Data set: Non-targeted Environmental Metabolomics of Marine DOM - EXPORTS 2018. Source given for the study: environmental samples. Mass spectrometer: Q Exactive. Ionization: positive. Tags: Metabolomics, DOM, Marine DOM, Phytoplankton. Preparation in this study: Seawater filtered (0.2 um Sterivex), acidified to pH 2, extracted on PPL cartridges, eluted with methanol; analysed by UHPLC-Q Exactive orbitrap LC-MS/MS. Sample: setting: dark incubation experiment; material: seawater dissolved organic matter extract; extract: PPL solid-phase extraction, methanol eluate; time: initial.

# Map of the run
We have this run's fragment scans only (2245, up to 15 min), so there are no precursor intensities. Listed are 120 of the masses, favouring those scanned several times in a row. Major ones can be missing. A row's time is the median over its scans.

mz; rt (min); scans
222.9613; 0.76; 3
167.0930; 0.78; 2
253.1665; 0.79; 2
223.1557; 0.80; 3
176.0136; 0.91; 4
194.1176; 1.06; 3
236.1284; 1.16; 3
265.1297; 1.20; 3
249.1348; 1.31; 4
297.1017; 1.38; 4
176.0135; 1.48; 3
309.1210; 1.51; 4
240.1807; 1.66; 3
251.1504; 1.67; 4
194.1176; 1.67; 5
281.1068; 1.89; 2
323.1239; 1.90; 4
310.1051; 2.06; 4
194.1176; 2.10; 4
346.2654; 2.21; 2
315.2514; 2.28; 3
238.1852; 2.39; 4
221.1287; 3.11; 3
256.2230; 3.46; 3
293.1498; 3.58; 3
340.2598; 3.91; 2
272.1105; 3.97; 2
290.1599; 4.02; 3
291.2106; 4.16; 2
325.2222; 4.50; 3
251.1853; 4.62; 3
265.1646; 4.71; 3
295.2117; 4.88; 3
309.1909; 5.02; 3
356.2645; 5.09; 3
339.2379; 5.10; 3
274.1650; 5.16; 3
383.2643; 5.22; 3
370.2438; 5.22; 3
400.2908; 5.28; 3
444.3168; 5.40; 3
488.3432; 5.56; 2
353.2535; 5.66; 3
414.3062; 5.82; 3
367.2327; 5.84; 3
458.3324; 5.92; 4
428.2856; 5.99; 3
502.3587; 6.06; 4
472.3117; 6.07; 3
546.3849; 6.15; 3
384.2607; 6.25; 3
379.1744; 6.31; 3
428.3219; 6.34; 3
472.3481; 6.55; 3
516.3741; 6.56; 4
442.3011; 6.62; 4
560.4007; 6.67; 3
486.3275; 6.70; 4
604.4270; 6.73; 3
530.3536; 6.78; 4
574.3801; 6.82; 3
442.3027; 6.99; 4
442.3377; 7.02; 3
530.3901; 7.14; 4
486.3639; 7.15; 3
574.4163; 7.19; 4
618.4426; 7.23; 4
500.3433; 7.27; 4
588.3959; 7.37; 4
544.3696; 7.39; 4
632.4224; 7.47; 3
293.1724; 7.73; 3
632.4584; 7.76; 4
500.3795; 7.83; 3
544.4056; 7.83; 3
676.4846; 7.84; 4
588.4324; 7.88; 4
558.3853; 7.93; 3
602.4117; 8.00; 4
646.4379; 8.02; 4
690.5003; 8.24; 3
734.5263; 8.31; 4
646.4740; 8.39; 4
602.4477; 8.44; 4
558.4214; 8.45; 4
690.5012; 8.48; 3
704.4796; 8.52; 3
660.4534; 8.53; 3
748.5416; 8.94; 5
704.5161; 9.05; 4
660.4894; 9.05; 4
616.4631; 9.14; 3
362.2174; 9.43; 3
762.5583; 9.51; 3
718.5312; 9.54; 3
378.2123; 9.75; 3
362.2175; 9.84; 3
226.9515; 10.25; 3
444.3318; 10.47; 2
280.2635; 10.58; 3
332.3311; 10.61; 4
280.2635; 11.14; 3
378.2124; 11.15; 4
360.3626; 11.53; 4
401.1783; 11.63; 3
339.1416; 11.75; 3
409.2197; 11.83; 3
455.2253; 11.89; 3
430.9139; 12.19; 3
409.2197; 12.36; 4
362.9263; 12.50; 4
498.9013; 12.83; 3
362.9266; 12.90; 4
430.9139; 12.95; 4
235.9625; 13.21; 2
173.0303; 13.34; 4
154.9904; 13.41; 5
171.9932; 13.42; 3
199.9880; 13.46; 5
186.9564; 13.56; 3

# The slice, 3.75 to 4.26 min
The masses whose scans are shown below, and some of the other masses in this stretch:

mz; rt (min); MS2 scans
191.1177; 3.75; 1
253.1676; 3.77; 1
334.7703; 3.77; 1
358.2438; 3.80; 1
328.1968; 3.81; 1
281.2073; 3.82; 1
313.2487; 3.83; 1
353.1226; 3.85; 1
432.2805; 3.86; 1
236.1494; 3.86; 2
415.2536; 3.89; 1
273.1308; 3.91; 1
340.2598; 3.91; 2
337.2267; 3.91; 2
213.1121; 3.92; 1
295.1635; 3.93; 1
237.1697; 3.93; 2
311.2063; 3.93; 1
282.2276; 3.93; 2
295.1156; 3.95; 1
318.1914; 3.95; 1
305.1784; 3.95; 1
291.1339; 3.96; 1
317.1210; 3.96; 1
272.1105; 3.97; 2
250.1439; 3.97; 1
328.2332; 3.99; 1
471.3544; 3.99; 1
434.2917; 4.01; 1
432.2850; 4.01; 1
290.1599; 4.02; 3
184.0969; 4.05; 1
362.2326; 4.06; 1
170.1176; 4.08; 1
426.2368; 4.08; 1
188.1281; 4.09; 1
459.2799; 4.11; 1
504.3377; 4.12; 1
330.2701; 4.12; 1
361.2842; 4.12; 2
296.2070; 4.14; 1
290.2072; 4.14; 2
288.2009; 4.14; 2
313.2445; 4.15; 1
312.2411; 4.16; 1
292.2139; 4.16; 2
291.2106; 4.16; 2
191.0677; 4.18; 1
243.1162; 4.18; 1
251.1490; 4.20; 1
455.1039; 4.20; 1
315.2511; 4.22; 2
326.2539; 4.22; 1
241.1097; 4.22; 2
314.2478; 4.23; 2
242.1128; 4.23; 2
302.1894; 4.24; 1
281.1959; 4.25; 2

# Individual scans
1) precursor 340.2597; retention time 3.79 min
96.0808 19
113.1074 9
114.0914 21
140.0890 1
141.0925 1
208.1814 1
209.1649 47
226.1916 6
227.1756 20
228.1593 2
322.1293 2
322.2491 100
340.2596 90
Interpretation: Composition C18H34N3O3+; not identified further. Estimated probability 0.99. Class: Lactams.
Annotated peaks:
m/z 96.0808 C6H10N+
m/z 113.1074 C6H13N2+
m/z 114.0914 C6H12NO+
m/z 209.1649 C12H21N2O+
m/z 226.1916 C12H24N3O+
m/z 227.1756 C12H23N2O2+
m/z 322.2491 C18H32N3O2+ loss of H2O
m/z 340.2596 C18H34N3O3+ precursor

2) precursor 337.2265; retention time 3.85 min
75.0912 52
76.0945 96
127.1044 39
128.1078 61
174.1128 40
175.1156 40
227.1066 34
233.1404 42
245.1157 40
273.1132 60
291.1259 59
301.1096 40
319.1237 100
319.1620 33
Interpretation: Low-mass fragments fit 174.1128 C8H16NO3+.

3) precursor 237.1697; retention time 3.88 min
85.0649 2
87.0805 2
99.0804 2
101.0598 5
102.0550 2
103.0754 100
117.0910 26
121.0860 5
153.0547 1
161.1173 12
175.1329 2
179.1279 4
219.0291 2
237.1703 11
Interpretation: Composition C11H25O5+; not identified further. Estimated probability 1.00. Class: Organooxygen compounds.
Annotated peaks:
m/z 101.0598 C5H9O2+
m/z 103.0754 C5H11O2+
m/z 117.0910 C6H13O2+
m/z 121.0860 C5H13O3+
m/z 161.1173 C8H17O3+ loss of C3H8O2
m/z 237.1703 C11H25O5+ precursor

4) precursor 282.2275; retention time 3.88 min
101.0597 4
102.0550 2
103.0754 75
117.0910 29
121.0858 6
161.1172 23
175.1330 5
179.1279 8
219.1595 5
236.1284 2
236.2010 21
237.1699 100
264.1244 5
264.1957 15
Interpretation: C13H32NO5+; most likely C13H28O5 as [M+NH4]+. No structure assigned. Estimated probability 0.76.
Annotated peaks:
m/z 103.0754 C5H11O2+
m/z 117.0910 C6H13O2+
m/z 121.0858 C5H13O3+
m/z 179.1279 C8H19O4+
m/z 219.1595 C11H23O4+
m/z 237.1699 C11H25O5+ loss of C2H7N

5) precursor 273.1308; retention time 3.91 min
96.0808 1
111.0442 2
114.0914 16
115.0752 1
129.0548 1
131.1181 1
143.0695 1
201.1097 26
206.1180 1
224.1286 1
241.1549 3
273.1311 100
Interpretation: C11H22NaO6+; most likely C11H22O6 as [M+Na]+. No structure assigned. This ion alone may not settle the call. Estimated probability 0.88.
Annotated peaks:
m/z 111.0442 C6H7O2+
m/z 201.1097 C8H18NaO4+ loss of C3H4O2
m/z 273.1311 C11H22NaO6+ precursor

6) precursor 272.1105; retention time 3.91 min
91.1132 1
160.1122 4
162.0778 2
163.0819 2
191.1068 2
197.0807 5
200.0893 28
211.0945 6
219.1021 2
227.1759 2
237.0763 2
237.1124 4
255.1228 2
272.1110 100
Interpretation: Tentative composition C10H19NNaO6+. Estimated probability 0.80. Class: Carboxylic acids and derivatives.
Annotated peaks:
m/z 197.0807 C10H13O4+
m/z 200.0893 C7H15NNaO4+ loss of C3H4O2
m/z 211.0945 C9H16NaO4+ loss of CH3NO2
m/z 272.1110 C10H19NNaO6+ precursor

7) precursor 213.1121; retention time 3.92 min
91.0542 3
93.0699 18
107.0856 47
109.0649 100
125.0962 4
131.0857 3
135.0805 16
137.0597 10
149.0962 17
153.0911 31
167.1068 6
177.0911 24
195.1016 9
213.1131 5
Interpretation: Composition C11H17O4+; not identified further. Estimated probability 1.00.
Annotated peaks:
m/z 93.0699 C7H9+
m/z 107.0856 C8H11+
m/z 109.0649 C7H9O+
m/z 135.0805 C9H11O+ loss of C2H6O3
m/z 137.0597 C8H9O2+ loss of C3H8O2
m/z 149.0962 C10H13O+ loss of CH2O2 + H2O
m/z 153.0911 C9H13O2+ loss of C2H4O2
m/z 167.1068 C10H15O2+ loss of CH2O2
m/z 177.0911 C11H13O2+ loss of 2 H2O
m/z 195.1016 C11H15O3+ loss of H2O
m/z 213.1131 C11H17O4+ precursor

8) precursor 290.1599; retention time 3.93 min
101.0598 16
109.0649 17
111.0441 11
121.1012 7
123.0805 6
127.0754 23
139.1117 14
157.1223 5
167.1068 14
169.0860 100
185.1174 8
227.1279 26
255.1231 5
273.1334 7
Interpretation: Composition C13H24NO6+; not identified further. Estimated probability 0.99.
Annotated peaks:
m/z 101.0598 C5H9O2+
m/z 109.0649 C7H9O+
m/z 111.0441 C6H7O2+
m/z 121.1012 C9H13+
m/z 123.0805 C8H11O+
m/z 127.0754 C7H11O2+
m/z 139.1117 C9H15O+
m/z 157.1223 C9H17O2+
m/z 167.1068 C10H15O2+
m/z 169.0860 C9H13O3+
m/z 185.1174 C10H17O3+
m/z 227.1279 C12H19O4+ loss of CH5NO2
m/z 255.1231 C13H19O5+ loss of H2O + NH3
m/z 273.1334 C13H21O6+ loss of NH3

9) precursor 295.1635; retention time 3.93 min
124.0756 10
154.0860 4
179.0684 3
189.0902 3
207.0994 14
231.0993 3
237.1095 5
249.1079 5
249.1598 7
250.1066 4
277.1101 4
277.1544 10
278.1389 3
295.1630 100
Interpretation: Mass differences fit C2H7N to 250.1066. Low-mass fragments fit 154.0860 C8H12NO2+, 124.0756 C7H10NO+.

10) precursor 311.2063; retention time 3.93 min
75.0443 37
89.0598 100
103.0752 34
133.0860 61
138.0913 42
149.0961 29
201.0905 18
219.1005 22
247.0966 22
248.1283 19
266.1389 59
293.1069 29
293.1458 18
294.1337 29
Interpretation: Low-mass fragments fit 138.0913 C8H12NO+, 133.0860 C6H13O3+, 103.0752 C5H11O2+, 89.0598 C4H9O2+, 75.0443 C3H7O2+.

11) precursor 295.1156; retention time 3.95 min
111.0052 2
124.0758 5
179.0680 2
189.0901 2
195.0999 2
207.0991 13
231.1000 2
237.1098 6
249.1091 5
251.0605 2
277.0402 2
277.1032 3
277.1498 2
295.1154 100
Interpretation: Composition C13H20NaO6+; not identified further. This scan alone may not settle the call. Estimated probability 0.94.
Annotated peaks:
m/z 111.0052 C3H4NaO3+
m/z 179.0680 C8H12NaO3+
m/z 195.0999 C9H16NaO3+
m/z 207.0991 C10H16NaO3+ loss of C3H4O3
m/z 231.1000 C12H16NaO3+ loss of CH2O2 + H2O
m/z 237.1098 C11H18NaO4+ loss of C2H2O2
m/z 249.1091 C12H18NaO4+ loss of CH2O2
m/z 295.1154 C13H20NaO6+ precursor

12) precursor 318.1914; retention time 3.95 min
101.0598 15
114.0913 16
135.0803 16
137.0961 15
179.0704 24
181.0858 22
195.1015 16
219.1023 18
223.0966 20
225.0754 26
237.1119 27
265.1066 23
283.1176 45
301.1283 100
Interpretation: Tentative composition C15H28NO6+. This ion alone may not settle the call.

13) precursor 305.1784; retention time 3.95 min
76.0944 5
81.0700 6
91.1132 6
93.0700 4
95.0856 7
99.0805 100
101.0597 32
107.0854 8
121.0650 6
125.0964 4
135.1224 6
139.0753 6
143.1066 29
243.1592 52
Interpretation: Tentative formulas, best first: C15H29O4S+, score 0.61. If right, neutral C15H28O4S, [M+H]+. If C15H29O4S+: fragment formulas: 243.1592 C13H23O4+, 143.1066 C8H15O2+, 139.0753 C8H11O2+, 125.0964 C8H13O+, 121.0650 C8H9O+, 107.0854 C8H11+, 101.0597 C5H9O2+, 99.0805 C6H11O+, 95.0856 C7H11+, 93.0700 C7H9+, 81.0700 C6H9+.

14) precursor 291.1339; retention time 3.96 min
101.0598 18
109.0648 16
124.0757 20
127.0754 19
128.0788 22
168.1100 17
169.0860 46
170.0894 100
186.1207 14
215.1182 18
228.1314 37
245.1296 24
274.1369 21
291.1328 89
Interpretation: Composition C15H19N2O4+; not identified further. This scan alone may not settle the call.

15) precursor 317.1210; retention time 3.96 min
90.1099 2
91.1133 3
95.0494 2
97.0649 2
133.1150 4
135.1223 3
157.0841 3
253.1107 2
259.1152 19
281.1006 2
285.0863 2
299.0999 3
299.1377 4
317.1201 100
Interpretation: C12H22NaO8+; most likely C12H22O8 as [M+Na]+. No structure assigned. Estimated probability 0.89. Class: Carboxylic acids and derivatives. This scan alone may not settle the call.
Candidates for C12H22O8 [M+Na]+, with the chance of each:
O=C(O)CCOCCOCCOCCOCCC(=O)O, p=0.28
none of these, p=0.72
Annotated peaks:
m/z 95.0494 C6H7O+
m/z 97.0649 C6H9O+
m/z 157.0841 C6H14NaO3+
m/z 259.1152 C10H20NaO6+ loss of C2H2O2
m/z 317.1201 C12H22NaO8+ precursor

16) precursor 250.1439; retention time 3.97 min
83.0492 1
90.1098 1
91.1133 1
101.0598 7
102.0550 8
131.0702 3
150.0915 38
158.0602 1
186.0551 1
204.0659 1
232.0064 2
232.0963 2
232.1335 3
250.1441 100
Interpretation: Composition C14H20NO3+; not identified further. Estimated probability 1.00.
Annotated peaks:
m/z 101.0598 C5H9O2+
m/z 102.0550 C4H8NO2+
m/z 131.0702 C6H11O3+
m/z 150.0915 C9H12NO+
m/z 232.1335 C14H18NO2+ loss of H2O
m/z 250.1441 C14H20NO3+ precursor

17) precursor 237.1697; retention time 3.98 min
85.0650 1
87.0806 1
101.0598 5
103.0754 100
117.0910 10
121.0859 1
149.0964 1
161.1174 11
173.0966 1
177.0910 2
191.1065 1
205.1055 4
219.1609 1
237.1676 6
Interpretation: Composition C11H25O5+; not identified further. Estimated probability 1.00. Class: Organooxygen compounds.
Annotated peaks:
m/z 101.0598 C5H9O2+
m/z 103.0754 C5H11O2+
m/z 117.0910 C6H13O2+
m/z 161.1174 C8H17O3+ loss of C3H8O2
m/z 237.1676 C11H25O5+ precursor

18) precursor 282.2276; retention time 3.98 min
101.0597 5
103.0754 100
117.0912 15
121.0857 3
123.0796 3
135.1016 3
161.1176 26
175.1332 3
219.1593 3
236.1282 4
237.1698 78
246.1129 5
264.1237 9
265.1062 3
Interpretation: C13H32NO5+; most likely C13H28O5 as [M+NH4]+. No structure assigned. Estimated probability 0.74.
Annotated peaks:
m/z 101.0597 C5H9O2+
m/z 103.0754 C5H11O2+
m/z 117.0912 C6H13O2+
m/z 237.1698 C11H25O5+ loss of C2H7N

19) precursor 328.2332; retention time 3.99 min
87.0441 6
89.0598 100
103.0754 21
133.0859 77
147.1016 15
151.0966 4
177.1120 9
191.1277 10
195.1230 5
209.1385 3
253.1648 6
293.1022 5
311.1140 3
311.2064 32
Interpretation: C14H34NO7+; most likely C14H30O7 as [M+NH4]+. No structure assigned. Estimated probability 0.99. Class: Organooxygen compounds.
Candidates for C14H30O7 [M+NH4]+, with the chance of each:
OCCCOCCOCCOCCOCCOCCCO, p=0.10
OCCCOCCCOCCOCCOCCOCCO (in silico), p=0.05
CC(O)COC(C)COCCOCCOCCOCCO (in silico), p=0.04
none of these, p=0.81
Annotated peaks:
m/z 87.0441 C4H7O2+
m/z 89.0598 C4H9O2+
m/z 103.0754 C5H11O2+
m/z 133.0859 C6H13O3+
m/z 147.1016 C7H15O3+
m/z 151.0966 C6H15O4+
m/z 177.1120 C8H17O4+
m/z 195.1230 C8H19O5+
m/z 253.1648 C11H25O6+ loss of C3H9NO
m/z 311.2064 C14H31O7+ loss of NH3

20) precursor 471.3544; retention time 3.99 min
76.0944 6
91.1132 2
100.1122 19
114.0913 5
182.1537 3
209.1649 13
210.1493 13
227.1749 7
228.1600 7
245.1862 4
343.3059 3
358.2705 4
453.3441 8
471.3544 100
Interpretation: C24H47N4O5+; most likely C24H46N4O5 as [M+H]+. No structure assigned. Estimated probability 0.93. Class: Fatty Acyls.
Annotated peaks:
m/z 100.1122 C6H14N+
m/z 114.0913 C6H12NO+
m/z 182.1537 C11H20NO+
m/z 209.1649 C12H21N2O+
m/z 210.1493 C12H20NO2+
m/z 227.1749 C12H23N2O2+
m/z 228.1600 C12H22NO3+
m/z 245.1862 C12H25N2O3+
m/z 343.3059 C18H39N4O2+
m/z 358.2705 C18H36N3O4+
m/z 453.3441 C24H45N4O4+ loss of H2O
m/z 471.3544 C24H47N4O5+ precursor

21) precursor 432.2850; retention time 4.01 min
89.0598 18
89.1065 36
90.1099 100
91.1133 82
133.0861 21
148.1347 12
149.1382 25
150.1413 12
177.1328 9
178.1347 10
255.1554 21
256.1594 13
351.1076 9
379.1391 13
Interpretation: Low-mass fragments fit 133.0861 C6H13O3+, 89.0598 C4H9O2+.

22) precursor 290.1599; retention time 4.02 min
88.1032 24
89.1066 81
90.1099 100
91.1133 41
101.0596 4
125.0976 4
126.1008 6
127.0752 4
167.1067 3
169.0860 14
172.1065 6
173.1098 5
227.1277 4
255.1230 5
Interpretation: Composition C13H24NO6+; not identified further. This scan alone may not settle the call. Some main peaks are unassigned, so the spectrum may be mixed.

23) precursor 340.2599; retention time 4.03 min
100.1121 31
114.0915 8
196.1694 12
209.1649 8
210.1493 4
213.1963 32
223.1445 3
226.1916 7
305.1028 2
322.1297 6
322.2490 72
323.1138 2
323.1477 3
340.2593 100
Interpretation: C18H34N3O3+; most likely C18H33N3O3 as [M+H]+. No structure assigned. Estimated probability 0.92. Class: Lactams.
Candidates for C18H33N3O3 [M+H]+, with the chance of each:
O=C1CCCCCNC(=O)CCCCC(=O)NCCCCCCN1 (in silico), p=0.17
O=C1CCCCCNC(=O)CCCCCNC(=O)CCCCCN1, p=0.12
none of these, p=0.71
Annotated peaks:
m/z 100.1121 C6H14N+
m/z 114.0915 C6H12NO+
m/z 196.1694 C12H22NO+
m/z 209.1649 C12H21N2O+
m/z 210.1493 C12H20NO2+
m/z 213.1963 C12H25N2O+
m/z 223.1445 C12H19N2O2+
m/z 226.1916 C12H24N3O+
m/z 322.2490 C18H32N3O2+ loss of H2O
m/z 340.2593 C18H34N3O3+ precursor

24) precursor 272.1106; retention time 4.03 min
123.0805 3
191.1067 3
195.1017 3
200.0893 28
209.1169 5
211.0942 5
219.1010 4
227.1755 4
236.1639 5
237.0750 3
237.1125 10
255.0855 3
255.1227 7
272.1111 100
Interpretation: Tentative composition C10H19NNaO6+.

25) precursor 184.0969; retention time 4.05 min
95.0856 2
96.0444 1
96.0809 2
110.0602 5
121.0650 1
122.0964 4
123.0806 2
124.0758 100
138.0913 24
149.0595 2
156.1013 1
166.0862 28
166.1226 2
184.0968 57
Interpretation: C9H14NO3+; most likely C9H13NO3 as [M+H]+. No structure assigned. Estimated probability 0.91.
Candidates for C9H13NO3 [M+H]+, with the chance of each:
CC1(C)OC(=O)C2C(=O)NCCC21, p=0.07
O=C(O)CC12CCCN1C(=O)CC2 (in silico), p=0.04
none of these, p=0.89
Annotated peaks:
m/z 110.0602 C6H8NO+ loss of C3H6O2
m/z 124.0758 C7H10NO+ loss of C2H4O2
m/z 138.0913 C8H12NO+ loss of CH2O2
m/z 166.0862 C9H12NO2+ loss of H2O
m/z 184.0968 C9H14NO3+ precursor

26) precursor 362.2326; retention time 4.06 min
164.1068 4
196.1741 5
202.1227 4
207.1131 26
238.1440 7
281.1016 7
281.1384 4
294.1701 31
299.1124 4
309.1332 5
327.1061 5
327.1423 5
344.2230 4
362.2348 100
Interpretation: Tentative composition C21H32NO4+. This scan alone may not settle the call.

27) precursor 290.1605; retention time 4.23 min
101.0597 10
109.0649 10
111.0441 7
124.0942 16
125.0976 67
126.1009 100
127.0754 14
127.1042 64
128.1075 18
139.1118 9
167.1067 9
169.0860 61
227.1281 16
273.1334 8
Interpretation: Composition C13H24NO6+; not identified further. This scan alone may not settle the call.

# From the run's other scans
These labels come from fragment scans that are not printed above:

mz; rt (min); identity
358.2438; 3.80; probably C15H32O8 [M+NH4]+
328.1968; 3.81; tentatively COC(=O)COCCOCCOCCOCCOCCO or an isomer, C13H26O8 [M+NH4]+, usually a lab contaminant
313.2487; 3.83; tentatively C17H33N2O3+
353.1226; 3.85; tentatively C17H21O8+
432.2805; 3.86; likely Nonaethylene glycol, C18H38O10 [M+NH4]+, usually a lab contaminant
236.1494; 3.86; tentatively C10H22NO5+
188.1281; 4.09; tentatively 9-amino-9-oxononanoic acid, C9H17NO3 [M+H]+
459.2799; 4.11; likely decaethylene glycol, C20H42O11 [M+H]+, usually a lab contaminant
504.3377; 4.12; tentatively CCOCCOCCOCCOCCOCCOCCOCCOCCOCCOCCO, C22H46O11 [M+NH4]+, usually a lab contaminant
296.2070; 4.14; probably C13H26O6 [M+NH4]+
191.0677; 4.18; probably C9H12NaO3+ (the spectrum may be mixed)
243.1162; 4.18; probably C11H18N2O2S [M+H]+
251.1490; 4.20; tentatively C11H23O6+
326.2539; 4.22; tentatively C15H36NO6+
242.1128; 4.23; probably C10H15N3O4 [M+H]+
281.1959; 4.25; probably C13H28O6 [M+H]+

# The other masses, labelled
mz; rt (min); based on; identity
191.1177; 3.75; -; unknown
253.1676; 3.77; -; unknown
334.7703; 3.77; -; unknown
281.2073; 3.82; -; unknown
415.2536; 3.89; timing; probably [M+H]+ of the molecule that gives 432.2805 (likely Nonaethylene glycol), usually a lab contaminant
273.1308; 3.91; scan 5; probably C11H22O6 [M+Na]+
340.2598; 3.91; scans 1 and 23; probably C18H33N3O3 [M+H]+
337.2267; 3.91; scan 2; unknown
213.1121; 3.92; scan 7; C11H17O4+
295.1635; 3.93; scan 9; unknown
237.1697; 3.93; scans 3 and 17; C11H25O5+
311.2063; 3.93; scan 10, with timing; probably [M+H]+ of the molecule that gives 328.2332 (C14H30O7)
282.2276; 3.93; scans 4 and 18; probably C13H28O5 [M+NH4]+
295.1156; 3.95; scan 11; probably C13H20NaO6+
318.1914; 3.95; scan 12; tentatively C15H28NO6+
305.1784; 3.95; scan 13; unknown
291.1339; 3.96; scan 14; probably C15H19N2O4+
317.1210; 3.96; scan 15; probably C12H22O8 [M+Na]+
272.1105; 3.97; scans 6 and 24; tentatively C10H19NNaO6+
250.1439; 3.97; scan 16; C14H20NO3+
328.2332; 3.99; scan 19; probably C14H30O7 [M+NH4]+
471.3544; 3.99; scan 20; probably C24H46N4O5 [M+H]+
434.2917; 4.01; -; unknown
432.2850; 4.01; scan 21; unknown
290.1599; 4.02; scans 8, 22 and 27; C13H24NO6+
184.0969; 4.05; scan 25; probably C9H13NO3 [M+H]+
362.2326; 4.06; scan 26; tentatively C21H32NO4+
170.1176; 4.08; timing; probably [M+H-H2O]+ of the molecule that gives 188.1281 (tentatively 9-amino-9-oxononanoic acid)
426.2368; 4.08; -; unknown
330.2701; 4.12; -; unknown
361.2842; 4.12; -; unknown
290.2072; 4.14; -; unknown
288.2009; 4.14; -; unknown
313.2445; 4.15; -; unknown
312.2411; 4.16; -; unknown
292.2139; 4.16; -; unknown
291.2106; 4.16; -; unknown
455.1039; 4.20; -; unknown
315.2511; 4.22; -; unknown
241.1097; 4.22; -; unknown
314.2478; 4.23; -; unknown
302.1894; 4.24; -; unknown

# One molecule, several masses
- At 3.86 min, 2 masses probably come from one molecule, likely Nonaethylene glycol (C18H38O10), usually a lab contaminant: 432.2805 [M+NH4]+ and 415.2536 [M+H]+.
- At 3.99 min, 2 masses probably come from one molecule, C14H30O7: 328.2332 [M+NH4]+ and 311.2063 [M+H]+.
- At 4.09 min, 2 masses probably come from one molecule, tentatively 9-amino-9-oxononanoic acid (C9H17NO3): 188.1281 [M+H]+ and 170.1176 [M+H-H2O]+.